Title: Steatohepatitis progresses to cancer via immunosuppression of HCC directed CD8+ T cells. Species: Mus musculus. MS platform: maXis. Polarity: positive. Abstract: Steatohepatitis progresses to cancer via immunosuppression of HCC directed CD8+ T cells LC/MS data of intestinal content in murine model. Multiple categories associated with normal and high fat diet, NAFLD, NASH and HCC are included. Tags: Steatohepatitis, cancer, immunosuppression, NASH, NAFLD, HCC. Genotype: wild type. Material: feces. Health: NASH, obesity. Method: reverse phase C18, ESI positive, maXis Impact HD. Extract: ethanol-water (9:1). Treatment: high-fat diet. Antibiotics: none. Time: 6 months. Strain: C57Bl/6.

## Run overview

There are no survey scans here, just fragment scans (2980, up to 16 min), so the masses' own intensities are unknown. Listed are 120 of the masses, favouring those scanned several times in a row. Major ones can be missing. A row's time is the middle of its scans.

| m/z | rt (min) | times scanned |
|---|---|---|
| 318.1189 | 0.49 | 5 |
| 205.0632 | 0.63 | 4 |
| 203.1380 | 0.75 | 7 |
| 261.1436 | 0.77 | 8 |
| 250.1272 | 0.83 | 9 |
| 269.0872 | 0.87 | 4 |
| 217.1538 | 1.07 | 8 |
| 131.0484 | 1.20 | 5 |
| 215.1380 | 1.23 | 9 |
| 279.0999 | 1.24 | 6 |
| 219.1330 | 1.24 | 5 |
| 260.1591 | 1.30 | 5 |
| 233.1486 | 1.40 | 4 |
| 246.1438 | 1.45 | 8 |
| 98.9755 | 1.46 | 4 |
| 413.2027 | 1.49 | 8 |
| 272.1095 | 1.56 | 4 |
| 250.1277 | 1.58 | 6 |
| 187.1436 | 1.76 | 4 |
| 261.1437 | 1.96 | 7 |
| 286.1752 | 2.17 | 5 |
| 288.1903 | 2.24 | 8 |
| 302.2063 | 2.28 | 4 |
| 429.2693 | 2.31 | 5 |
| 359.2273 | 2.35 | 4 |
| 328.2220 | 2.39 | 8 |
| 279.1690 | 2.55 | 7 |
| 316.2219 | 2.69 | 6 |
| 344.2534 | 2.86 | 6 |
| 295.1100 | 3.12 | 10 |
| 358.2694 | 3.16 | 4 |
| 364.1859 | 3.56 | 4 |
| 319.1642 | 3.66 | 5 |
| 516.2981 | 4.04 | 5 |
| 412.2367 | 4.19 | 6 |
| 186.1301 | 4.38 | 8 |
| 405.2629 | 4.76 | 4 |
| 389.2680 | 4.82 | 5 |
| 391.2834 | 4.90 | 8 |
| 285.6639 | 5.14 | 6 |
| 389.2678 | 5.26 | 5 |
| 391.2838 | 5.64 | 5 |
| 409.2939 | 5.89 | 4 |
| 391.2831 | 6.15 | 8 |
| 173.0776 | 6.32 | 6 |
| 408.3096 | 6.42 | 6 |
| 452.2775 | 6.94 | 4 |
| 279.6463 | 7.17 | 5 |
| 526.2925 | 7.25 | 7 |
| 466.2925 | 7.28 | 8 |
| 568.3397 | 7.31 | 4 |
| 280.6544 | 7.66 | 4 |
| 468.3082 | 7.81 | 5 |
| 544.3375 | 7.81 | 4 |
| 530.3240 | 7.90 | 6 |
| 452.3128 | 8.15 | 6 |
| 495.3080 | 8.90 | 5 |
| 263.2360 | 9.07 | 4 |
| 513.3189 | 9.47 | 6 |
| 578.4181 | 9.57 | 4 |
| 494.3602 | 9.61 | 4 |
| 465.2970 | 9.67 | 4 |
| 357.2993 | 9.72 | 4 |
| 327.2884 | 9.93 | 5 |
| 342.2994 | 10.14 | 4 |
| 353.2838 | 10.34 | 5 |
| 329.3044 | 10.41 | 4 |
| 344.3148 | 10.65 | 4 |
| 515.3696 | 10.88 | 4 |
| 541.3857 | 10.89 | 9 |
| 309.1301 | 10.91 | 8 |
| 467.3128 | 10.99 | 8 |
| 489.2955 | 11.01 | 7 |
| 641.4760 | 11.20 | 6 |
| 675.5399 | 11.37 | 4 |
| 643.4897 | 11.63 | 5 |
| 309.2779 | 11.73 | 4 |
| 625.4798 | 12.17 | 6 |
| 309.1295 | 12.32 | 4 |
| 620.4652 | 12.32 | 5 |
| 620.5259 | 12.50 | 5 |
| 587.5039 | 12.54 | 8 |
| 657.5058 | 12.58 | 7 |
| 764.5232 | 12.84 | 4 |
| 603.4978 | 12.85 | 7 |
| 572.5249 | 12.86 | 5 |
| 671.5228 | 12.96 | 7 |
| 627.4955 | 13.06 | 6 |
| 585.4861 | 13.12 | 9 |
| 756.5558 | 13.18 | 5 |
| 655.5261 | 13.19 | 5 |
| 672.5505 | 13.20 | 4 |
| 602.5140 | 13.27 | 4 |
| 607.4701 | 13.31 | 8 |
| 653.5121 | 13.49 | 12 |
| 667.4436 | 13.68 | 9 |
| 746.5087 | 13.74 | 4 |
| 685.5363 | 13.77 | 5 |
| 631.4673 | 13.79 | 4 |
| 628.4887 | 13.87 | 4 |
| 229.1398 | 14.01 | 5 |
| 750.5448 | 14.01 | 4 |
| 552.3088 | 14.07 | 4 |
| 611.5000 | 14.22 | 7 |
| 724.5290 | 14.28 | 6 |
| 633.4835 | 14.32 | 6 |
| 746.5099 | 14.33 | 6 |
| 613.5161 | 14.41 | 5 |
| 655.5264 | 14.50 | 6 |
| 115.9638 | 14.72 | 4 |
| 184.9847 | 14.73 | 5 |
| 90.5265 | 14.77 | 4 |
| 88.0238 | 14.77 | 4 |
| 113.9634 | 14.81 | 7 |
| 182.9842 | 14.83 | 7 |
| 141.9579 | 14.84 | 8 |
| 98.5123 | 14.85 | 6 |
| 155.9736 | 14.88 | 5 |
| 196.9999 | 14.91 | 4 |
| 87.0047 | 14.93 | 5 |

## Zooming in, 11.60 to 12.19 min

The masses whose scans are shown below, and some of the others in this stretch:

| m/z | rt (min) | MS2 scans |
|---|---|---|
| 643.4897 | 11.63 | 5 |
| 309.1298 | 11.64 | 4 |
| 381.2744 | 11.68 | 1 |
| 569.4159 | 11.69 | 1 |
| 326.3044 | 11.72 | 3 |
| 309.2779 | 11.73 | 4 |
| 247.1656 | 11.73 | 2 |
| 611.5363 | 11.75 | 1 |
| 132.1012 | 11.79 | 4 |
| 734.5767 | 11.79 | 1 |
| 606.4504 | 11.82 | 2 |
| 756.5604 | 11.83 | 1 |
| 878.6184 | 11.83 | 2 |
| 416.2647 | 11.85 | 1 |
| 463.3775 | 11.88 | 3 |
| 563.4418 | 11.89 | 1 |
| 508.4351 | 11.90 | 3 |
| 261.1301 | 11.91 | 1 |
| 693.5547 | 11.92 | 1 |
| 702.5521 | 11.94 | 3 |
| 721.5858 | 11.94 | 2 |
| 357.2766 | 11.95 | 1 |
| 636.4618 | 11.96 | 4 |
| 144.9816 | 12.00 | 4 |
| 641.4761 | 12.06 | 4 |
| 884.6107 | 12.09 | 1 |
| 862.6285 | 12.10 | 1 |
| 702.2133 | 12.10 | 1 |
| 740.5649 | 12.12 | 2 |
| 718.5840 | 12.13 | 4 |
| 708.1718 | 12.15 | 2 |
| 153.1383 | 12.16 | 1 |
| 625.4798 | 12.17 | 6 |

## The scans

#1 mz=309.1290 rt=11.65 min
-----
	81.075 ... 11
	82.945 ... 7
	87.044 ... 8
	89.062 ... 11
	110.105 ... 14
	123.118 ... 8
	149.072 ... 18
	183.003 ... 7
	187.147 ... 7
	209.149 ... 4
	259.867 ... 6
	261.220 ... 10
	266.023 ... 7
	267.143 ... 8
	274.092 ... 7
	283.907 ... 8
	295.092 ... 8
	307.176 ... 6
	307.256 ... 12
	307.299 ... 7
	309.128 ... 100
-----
Precursor loses H2O + NH3 to 274.092. Fragments with one fitting formula: 123.118 C9H15+, 87.044 C4H7O2+.

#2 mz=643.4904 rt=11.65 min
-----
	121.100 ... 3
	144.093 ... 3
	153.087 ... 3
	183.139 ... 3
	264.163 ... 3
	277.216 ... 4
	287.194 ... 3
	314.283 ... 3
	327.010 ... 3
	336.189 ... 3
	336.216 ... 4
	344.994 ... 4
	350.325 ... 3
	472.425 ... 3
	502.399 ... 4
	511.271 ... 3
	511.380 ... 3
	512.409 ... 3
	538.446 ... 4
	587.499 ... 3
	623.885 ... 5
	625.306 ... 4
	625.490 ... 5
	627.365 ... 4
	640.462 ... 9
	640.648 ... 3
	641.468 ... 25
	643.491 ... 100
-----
Ion formula probably C38H68NaO6+. A better scan would help confirm this.

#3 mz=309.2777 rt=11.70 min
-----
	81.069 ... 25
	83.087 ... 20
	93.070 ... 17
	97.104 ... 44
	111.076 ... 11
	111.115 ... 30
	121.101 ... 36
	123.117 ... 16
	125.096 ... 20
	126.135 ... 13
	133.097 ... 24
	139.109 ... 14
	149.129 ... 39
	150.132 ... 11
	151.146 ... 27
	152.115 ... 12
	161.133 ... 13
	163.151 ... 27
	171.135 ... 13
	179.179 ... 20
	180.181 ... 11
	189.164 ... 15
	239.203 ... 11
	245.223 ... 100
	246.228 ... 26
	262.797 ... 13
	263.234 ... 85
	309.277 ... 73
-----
Likely the lipid FA 18:2 ethyl ester (C20H36O2, [M+H]+). Some main peaks are unassigned, so the spectrum may be mixed.

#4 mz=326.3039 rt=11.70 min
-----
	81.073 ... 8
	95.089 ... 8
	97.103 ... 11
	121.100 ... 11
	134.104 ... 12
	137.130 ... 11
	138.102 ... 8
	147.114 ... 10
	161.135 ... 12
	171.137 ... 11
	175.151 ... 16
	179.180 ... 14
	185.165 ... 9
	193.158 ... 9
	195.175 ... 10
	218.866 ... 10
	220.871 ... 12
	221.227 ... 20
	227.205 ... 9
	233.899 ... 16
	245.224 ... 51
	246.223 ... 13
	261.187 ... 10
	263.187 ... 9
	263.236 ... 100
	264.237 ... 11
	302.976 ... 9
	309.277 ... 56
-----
Appears at about the same time as scan 3, and together they fit one molecule, C20H36O2, as [M+H]+ there and [M+NH4]+ here. So this ion is probably C20H40NO2+.
Possible structures for C20H36O2 [M+NH4]+ (probability):
- 0.07 CCOC(=O)CCCCCCCCCCCCC1C=CCC1
- 0.93 none of these
Fragment ions:
- 121.100: C9H13+
- 171.137: C10H19O2+
- 179.180: C13H23+
- 195.175: C13H23O+
- 221.227: C16H29+
- 245.224: C18H29+
- 246.223: C17H28N+
- 263.236: C18H31O+
- 309.277: C20H37O2+ (NH3 lost)

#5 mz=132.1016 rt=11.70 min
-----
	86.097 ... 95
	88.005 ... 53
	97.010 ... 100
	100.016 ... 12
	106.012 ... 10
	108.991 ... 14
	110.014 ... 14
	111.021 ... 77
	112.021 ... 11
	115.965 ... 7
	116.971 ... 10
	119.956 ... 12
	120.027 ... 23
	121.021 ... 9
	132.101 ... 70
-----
The ion is C6H14NO2+. Some main peaks are unassigned, so the spectrum may be mixed.

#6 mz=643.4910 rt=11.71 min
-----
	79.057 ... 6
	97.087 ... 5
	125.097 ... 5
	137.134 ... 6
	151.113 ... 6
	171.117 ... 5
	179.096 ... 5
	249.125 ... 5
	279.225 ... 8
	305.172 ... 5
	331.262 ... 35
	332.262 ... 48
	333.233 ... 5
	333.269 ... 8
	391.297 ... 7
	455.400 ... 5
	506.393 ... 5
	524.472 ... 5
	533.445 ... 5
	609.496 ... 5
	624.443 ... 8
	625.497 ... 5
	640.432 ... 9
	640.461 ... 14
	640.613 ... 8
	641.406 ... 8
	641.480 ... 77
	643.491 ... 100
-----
Ion formula probably C38H68NaO6+. A better scan would help confirm this.

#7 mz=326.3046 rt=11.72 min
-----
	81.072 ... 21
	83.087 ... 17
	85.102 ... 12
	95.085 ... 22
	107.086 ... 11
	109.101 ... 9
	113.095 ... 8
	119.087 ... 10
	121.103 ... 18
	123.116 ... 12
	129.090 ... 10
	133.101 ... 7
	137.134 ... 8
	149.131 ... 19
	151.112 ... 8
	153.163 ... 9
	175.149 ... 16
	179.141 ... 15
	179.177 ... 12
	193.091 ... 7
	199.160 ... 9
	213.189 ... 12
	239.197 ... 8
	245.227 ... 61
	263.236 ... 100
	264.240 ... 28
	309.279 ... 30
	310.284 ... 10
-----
Comes out with scan 3, and the two masses fit one molecule, C20H36O2, as [M+H]+ there and [M+NH4]+ here. That would make the ion C20H40NO2+.
Fragment ions:
- 85.102: C6H13+
- 95.085: C7H11+
- 107.086: C8H11+
- 109.101: C8H13+
- 113.095: C7H13O+
- 123.116: C9H15+
- 129.090: C7H13O2+
- 133.101: C10H13+
- 149.131: C11H17+
- 151.112: C10H15O+
- 153.163: C11H21+
- 175.149: C13H19+
- 179.141: C12H19O+
- 245.227: C18H29+
- 263.236: C18H31O+
- 309.279: C20H37O2+ (NH3 lost)

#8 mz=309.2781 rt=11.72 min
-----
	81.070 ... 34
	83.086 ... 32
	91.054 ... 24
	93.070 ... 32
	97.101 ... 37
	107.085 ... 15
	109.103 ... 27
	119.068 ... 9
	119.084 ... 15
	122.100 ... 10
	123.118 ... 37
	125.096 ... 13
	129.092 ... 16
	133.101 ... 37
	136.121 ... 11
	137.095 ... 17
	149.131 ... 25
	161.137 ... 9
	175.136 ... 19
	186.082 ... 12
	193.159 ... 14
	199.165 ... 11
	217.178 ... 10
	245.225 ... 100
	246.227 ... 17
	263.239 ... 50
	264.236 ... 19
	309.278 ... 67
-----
A weak lead: FA 18:2 ethyl ester, C20H36O2, [M+H]+.
Fragment ions:
- 81.070: C6H9+
- 83.086: C6H11+
- 91.054: C7H7+
- 93.070: C7H9+
- 97.101: C7H13+
- 107.085: C8H11+
- 119.084: C9H11+
- 123.118: C9H15+
- 125.096: C8H13O+
- 129.092: C7H13O2+
- 133.101: C10H13+
- 137.095: C9H13O+
- 193.159: C13H21O+
- 245.225: C18H29+
- 309.278: C20H37O2+ precursor

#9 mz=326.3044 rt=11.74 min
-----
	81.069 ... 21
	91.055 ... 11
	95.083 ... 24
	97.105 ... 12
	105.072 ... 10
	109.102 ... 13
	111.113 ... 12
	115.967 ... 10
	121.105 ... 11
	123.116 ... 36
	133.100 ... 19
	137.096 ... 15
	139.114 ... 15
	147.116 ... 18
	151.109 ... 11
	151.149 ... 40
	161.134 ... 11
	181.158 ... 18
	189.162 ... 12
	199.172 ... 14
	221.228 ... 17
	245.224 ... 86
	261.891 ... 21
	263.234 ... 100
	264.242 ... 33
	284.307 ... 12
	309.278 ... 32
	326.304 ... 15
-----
Elutes with scan 3, and together they fit one molecule, C20H36O2, as [M+H]+ there and [M+NH4]+ here. The ion is then C20H40NO2+.
Fragment ions:
- 81.069: C6H9+
- 91.055: C7H7+
- 109.102: C8H13+
- 123.116: C9H15+
- 133.100: C10H13+
- 137.096: C9H13O+
- 147.116: C11H15+
- 181.158: C12H21O+
- 221.228: C16H29+
- 245.224: C18H29+
- 309.278: C20H37O2+ (NH3 lost)
- 326.304: C20H40NO2+ precursor

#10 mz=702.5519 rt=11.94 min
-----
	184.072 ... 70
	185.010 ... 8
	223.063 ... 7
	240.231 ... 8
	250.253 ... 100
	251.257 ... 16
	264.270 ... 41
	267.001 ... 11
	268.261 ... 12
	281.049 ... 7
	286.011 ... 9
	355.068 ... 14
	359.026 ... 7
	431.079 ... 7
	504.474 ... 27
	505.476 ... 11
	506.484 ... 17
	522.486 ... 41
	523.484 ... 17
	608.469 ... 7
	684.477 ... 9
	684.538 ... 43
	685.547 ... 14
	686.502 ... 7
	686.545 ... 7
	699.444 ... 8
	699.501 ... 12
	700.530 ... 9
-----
Precursor loses H2O to 684.538, C6H12O6 to 522.486.

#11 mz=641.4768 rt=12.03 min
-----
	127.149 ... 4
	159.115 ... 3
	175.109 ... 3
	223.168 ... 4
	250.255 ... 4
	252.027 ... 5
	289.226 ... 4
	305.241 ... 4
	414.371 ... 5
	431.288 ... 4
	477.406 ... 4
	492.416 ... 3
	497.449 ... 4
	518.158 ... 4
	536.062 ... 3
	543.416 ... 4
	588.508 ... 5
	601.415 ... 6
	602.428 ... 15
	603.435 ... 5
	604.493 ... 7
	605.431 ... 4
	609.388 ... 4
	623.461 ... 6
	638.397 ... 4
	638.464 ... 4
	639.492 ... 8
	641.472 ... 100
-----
Ion formula probably C40H65O6+. A better scan would help confirm this.

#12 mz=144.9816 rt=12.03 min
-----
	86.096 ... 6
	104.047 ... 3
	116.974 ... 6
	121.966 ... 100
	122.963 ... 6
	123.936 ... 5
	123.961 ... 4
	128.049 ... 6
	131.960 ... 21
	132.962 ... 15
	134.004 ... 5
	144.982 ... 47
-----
Reads as inorganic or metal-containing ion.

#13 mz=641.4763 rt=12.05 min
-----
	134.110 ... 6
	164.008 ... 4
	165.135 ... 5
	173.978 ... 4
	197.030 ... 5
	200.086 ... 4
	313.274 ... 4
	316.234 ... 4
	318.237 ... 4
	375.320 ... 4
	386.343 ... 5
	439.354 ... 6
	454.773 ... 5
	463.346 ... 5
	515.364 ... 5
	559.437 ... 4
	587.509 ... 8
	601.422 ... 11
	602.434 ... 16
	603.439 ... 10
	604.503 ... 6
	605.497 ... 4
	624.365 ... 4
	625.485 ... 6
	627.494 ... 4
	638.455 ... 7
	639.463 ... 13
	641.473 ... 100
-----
Ion formula probably C40H65O6+. A better scan would help confirm this.

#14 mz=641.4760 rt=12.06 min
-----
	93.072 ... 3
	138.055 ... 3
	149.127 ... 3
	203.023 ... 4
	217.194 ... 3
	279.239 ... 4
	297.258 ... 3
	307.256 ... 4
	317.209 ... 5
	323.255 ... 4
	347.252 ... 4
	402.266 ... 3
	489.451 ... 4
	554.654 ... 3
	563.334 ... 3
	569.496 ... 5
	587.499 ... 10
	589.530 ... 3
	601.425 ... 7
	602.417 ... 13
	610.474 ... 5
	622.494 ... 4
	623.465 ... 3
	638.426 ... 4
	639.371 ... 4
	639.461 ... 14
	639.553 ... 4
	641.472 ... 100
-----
Ion formula probably C40H65O6+.

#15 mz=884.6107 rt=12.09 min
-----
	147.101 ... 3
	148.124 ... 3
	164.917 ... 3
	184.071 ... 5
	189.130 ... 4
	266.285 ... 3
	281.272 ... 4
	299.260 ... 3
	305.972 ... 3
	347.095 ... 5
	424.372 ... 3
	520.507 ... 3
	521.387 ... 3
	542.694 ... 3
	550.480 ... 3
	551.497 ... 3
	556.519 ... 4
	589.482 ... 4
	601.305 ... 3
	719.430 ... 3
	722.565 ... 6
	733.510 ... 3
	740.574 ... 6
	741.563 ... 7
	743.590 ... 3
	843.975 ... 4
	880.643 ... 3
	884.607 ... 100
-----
Precursor ion composition C52H87NO8P+; no structure assigned.
Fragment ions:
- 147.101: C7H15O3+
- 266.285: C18H36N+
- 520.507: C34H66NO2+
- 550.480: C34H64NO4+
- 589.482: C37H65O5+
- 884.607: C52H87NO8P+ precursor

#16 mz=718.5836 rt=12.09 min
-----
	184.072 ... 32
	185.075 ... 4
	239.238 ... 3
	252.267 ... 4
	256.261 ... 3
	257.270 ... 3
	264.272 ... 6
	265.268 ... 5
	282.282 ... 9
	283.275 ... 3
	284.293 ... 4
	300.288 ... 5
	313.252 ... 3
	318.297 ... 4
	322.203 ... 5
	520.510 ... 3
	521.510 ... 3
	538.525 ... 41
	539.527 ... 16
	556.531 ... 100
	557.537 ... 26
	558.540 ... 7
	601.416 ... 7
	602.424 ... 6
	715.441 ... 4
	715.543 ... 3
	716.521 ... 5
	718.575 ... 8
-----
Precursor loses C6H10O5 to 556.531, C6H12O6 to 538.525.

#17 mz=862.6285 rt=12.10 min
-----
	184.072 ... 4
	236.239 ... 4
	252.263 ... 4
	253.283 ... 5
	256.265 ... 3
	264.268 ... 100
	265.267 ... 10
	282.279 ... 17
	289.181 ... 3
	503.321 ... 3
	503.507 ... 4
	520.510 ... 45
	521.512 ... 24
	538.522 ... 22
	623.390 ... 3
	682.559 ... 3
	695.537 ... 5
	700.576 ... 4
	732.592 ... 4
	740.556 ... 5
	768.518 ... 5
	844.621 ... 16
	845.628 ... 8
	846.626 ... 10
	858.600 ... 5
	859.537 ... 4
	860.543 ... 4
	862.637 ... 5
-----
C46H87NO13, [M+H]+: Hex2Cer 18:1;O2/16:0 or an isomer (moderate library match).
Fragment ions:
- 256.265: C16H34NO+
- 264.268: C18H34N+
- 282.279: C18H36NO+
- 520.510: C34H66NO2+
- 538.522: C34H68NO3+
- 682.559: C40H76NO7+

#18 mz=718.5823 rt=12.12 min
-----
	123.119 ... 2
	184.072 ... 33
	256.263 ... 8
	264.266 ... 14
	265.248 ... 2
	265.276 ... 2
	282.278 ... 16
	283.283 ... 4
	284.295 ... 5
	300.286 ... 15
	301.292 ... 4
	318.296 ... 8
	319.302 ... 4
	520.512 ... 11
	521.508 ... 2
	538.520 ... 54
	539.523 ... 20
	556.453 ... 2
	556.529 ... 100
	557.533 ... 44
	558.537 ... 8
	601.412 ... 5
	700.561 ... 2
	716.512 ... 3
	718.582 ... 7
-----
C40H80NO9+ fits the precursor's mass; [M+H]+ of C40H79NO9. Structure not assigned.
Fragment ions:
- 256.263: C16H34NO+
- 264.266: C18H34N+
- 282.278: C18H36NO+
- 284.295: C18H38NO+
- 538.520: C34H68NO3+
- 556.529: C34H70NO4+
- 718.582: C40H80NO9+ precursor

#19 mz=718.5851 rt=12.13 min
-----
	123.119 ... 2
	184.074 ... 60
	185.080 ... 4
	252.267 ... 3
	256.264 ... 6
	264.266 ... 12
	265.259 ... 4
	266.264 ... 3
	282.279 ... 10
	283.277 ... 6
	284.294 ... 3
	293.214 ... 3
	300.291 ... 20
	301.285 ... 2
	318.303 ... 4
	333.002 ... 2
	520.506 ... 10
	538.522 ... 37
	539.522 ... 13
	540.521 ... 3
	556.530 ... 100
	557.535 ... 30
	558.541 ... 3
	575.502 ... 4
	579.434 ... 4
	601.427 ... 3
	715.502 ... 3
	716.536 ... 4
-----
Precursor loses C6H10O5 to 556.530, C6H12O6 to 538.522. Tentative formulas, best first: C40H80NO9+, score 0.13; C39H81N3O6P+, score 0.09.

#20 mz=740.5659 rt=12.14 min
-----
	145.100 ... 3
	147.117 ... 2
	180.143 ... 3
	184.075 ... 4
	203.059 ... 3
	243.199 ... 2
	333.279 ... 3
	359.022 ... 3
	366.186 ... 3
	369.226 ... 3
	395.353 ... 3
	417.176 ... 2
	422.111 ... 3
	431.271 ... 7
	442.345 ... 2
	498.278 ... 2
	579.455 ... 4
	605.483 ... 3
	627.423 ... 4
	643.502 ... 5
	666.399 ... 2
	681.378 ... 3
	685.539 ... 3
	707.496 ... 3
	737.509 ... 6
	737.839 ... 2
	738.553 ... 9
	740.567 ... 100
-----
Elutes with scan 18, and the two masses fit one molecule, C40H79NO9, as [M+H]+ there and [M+Na]+ here. Without that clue: Fragments with one fitting formula: 147.117 C11H15+.

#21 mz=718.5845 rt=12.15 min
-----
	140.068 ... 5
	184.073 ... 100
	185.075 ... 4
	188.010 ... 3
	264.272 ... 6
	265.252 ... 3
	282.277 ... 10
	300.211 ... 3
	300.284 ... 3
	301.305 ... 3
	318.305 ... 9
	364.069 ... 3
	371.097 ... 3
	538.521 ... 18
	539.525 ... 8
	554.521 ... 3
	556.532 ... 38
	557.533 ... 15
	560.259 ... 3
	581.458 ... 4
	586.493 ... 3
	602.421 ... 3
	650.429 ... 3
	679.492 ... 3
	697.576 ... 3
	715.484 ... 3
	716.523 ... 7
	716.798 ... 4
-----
Precursor loses C6H10O5 to 556.532, C6H12O6 to 538.521.

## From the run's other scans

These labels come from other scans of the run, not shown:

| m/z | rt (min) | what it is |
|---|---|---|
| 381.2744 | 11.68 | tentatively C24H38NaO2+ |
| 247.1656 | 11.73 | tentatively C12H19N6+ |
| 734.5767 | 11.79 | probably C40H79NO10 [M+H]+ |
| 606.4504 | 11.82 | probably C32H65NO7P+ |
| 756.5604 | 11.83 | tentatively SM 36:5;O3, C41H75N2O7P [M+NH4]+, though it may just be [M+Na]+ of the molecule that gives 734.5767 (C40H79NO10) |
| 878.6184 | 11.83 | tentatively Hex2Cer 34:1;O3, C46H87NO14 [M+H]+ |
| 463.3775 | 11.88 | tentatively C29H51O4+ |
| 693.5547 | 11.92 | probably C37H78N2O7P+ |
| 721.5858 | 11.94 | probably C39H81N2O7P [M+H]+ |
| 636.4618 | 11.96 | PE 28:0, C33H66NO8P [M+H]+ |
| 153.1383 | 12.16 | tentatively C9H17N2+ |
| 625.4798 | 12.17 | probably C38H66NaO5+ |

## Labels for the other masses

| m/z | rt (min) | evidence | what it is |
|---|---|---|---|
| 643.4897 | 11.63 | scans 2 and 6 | tentatively C38H68NaO6+ |
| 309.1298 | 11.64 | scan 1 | not assigned |
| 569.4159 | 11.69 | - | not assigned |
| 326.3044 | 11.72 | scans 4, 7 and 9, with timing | probably [M+NH4]+ of the molecule that gives 309.2779 (likely FA 18:2 ethyl ester) |
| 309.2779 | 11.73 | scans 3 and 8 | likely FA 18:2 ethyl ester, C20H36O2 [M+H]+ (the spectrum may be mixed) |
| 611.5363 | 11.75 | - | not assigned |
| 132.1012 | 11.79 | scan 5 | probably C6H14NO2+ (the spectrum may be mixed) |
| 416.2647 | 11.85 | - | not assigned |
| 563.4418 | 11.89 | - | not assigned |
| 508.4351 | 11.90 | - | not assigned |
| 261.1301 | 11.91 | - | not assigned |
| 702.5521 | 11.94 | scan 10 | not assigned |
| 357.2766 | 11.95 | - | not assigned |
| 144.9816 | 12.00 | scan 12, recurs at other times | probably an inorganic or metal-containing ion (perhaps background, or a peak's tail) |
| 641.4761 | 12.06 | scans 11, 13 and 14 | tentatively C40H65O6+ |
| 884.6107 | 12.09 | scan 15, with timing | C52H87NO8P+, though it may just be [M+Na]+ of the molecule that gives 862.6285 (tentatively Hex2Cer 18:1;O2/16:0 or an isomer) |
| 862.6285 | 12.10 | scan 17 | tentatively Hex2Cer 18:1;O2/16:0 or an isomer, C46H87NO13 [M+H]+ |
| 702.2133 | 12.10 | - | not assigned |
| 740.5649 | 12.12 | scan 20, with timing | probably [M+Na]+ of the molecule that gives 718.5840 (C40H79NO9) |
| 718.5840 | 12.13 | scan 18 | probably C40H79NO9 [M+H]+ |
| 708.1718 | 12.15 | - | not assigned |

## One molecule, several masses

- At 11.73 min, 2 masses probably come from one molecule, likely FA 18:2 ethyl ester (C20H36O2): 309.2779 [M+H]+ and 326.3044 [M+NH4]+.
- At 12.13 min, 2 masses probably come from one molecule, C40H79NO9: 718.5840 [M+H]+ and 740.5649 [M+Na]+.